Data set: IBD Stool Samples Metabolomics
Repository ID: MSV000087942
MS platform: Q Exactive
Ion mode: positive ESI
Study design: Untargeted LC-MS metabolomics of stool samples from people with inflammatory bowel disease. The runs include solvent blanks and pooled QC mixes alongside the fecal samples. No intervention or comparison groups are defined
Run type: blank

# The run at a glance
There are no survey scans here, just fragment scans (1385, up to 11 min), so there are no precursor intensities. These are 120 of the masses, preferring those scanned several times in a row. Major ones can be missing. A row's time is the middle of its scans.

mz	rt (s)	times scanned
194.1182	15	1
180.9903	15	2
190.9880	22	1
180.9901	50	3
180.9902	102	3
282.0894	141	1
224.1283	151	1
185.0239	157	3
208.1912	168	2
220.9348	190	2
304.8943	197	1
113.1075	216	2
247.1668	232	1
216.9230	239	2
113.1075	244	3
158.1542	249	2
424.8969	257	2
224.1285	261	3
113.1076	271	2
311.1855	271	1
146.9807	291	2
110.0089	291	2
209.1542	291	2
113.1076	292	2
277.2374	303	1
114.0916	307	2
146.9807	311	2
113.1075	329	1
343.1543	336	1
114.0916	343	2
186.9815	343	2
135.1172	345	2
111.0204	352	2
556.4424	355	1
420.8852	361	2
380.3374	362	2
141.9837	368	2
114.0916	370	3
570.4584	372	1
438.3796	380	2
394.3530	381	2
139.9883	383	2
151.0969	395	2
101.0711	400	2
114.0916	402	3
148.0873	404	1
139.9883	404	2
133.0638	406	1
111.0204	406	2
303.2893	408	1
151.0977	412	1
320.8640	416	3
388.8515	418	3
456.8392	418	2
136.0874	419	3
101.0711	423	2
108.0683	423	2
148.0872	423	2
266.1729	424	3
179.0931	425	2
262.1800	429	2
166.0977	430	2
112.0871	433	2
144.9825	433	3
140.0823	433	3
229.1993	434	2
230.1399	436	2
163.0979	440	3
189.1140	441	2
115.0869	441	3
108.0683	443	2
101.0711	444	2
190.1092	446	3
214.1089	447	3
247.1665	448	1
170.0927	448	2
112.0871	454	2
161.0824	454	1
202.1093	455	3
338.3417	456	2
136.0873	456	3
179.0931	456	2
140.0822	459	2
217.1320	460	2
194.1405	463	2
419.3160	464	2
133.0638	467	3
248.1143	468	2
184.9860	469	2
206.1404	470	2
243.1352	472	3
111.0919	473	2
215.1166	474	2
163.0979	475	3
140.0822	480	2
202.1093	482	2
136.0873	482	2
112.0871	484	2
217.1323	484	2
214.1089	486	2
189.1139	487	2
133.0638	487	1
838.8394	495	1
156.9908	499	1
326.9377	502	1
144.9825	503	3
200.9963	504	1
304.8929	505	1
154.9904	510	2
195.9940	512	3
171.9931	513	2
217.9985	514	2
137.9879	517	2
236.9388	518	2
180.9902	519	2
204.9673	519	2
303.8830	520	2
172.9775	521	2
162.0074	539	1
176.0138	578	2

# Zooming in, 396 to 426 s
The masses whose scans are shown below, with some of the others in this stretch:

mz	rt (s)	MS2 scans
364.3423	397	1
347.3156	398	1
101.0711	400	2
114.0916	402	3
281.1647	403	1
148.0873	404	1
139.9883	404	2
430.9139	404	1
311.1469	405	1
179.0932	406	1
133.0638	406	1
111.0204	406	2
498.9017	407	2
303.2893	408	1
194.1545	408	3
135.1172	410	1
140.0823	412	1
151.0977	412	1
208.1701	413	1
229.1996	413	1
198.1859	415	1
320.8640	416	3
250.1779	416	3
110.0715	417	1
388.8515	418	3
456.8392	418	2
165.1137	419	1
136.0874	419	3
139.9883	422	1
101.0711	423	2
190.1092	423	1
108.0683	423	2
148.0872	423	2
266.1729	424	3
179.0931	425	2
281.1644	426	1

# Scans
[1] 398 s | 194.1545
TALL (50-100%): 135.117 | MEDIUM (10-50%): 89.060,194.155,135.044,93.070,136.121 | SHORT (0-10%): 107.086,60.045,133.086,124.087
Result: Ion formula probably C12H20NO+. This scan alone may not settle the call. Confidence 0.84.
Annotated peaks:
- 60.045: C2H6NO+ loss of C10H14
- 93.070: C7H9+ loss of C5H11NO
- 107.086: C8H11+ loss of C4H9NO
- 135.117: C10H15+ loss of C2H5NO
- 194.155: C12H20NO+ (precursor)

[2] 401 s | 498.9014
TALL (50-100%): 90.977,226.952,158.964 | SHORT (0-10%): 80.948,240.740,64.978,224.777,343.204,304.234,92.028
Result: Likely salt cluster ion. Confidence 0.96.

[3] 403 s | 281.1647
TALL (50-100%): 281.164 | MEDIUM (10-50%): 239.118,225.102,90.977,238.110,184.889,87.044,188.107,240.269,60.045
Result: Neutral losses: C3H6 to 239.118, C4H8 to 225.102. By mass alone: 87.044 C4H7O2+, 60.045 C2H6NO+.

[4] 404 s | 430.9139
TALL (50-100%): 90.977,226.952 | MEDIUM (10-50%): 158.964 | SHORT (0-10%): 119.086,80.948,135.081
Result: Likely salt cluster ion. Confidence 0.84.

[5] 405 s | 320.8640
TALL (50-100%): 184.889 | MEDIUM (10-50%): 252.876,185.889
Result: Likely inorganic or metal-containing ion. Confidence 0.80.

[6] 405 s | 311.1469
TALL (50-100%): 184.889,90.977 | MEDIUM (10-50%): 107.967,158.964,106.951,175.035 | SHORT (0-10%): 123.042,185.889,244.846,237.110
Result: Ion formula probably C14H24NaO6+. This spectrum alone may not be enough to confirm it. Some main peaks are unassigned, so the spectrum may be mixed.

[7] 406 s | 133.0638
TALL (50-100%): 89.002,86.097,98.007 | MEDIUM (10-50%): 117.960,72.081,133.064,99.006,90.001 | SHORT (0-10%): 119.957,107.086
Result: By mass alone: 86.097 C5H12N+, 72.081 C4H10N+.

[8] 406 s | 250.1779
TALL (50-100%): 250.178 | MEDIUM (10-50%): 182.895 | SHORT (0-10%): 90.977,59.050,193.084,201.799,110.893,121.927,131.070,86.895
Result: Composition C13H25NNaO2+; not identified further. Another ion of the same compound would help confirm this.

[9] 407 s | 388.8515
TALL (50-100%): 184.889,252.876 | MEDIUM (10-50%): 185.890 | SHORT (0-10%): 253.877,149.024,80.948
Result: Likely inorganic or metal-containing ion. Confidence 0.80.

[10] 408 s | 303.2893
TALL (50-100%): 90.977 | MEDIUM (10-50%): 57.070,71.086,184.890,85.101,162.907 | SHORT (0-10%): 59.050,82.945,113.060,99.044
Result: Composition C18H39O3+; not identified further. Some main peaks are unassigned, so the spectrum may be mixed.

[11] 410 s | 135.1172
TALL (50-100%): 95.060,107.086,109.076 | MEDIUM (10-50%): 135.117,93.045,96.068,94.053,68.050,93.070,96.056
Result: Composition C10H15+; not identified further. This scan alone may not settle the call. Some main peaks are unassigned, so the spectrum may be mixed.

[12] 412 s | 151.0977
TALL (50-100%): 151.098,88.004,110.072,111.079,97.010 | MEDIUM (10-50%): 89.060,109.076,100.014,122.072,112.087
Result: Ion formula probably C7H11N4+. This scan alone may not settle the call. Confidence 0.84.
Annotated peaks:
- 109.076: C6H9N2+ loss of CH2N2
- 110.072: C5H8N3+ loss of C2H3N
- 112.087: C5H10N3+ loss of C2HN
- 122.072: C6H8N3+ loss of CH3N
- 151.098: C7H11N4+ (precursor)

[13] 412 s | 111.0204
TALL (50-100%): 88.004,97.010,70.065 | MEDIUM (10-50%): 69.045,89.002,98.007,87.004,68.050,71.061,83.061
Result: No confident match or formula.

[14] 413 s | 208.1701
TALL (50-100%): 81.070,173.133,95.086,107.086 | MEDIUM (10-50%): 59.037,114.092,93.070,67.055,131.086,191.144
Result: A weak lead: FA 13:3 amide, C13H21NO, [M+H]+. Confidence 0.54.
Annotated peaks:
- 67.055: C5H7+ loss of C8H15NO
- 81.070: C6H9+ loss of C7H13NO
- 93.070: C7H9+ loss of C6H13NO
- 95.086: C7H11+ loss of C6H11NO
- 107.086: C8H11+ loss of C5H11NO
- 114.092: C6H12NO+ loss of C7H10
- 131.086: C10H11+
- 173.133: C13H17+ loss of H2O + NH3
- 191.144: C13H19O+ loss of NH3

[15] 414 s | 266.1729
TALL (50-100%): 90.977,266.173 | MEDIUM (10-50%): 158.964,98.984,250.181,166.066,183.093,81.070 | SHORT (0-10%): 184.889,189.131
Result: Composition C13H25NNaO3+; not identified further. Another ion of the same compound would help confirm this. Some main peaks are unassigned, so the spectrum may be mixed.

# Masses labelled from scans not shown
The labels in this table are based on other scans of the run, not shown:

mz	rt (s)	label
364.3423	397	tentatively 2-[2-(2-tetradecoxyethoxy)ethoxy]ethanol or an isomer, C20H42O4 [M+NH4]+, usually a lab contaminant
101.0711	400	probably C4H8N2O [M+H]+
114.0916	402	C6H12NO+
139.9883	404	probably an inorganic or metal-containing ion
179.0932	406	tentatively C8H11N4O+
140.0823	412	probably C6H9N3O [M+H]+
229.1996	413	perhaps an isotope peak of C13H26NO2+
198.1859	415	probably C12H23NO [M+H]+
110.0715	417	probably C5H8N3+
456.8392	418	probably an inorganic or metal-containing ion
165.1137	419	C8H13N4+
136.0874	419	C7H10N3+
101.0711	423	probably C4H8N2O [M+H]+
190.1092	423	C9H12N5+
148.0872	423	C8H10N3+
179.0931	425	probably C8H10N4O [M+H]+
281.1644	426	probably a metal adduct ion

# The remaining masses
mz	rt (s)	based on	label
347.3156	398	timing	probably [M+H]+ of the molecule that gives 364.3423 (tentatively 2-[2-(2-tetradecoxyethoxy)ethoxy]ethanol or an isomer), usually a lab contaminant
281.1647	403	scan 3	unknown
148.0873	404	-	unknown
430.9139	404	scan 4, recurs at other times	probably a salt cluster ion (perhaps background, or a peak's tail)
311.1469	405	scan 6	tentatively C14H24NaO6+ (the spectrum may be mixed)
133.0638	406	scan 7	unknown
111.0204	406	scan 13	unknown
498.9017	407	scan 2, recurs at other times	probably a salt cluster ion (perhaps background, or a peak's tail)
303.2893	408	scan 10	probably C18H39O3+ (the spectrum may be mixed)
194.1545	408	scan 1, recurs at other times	tentatively C12H20NO+ (perhaps background, or a peak's tail)
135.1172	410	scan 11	probably C10H15+ (the spectrum may be mixed)
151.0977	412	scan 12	tentatively C7H11N4+
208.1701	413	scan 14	tentatively FA 13:3 amide, C13H21NO [M+H]+
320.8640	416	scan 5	probably an inorganic or metal-containing ion
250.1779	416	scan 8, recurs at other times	probably C13H25NNaO2+ (perhaps background, or a peak's tail)
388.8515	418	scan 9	probably an inorganic or metal-containing ion
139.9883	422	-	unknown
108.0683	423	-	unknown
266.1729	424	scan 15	probably C13H25NNaO3+ (the spectrum may be mixed)

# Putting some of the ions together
- At 397 s, 2 masses probably come from one molecule, tentatively 2-[2-(2-tetradecoxyethoxy)ethoxy]ethanol or an isomer (C20H42O4), usually a lab contaminant: 364.3423 [M+NH4]+ and 347.3156 [M+H]+.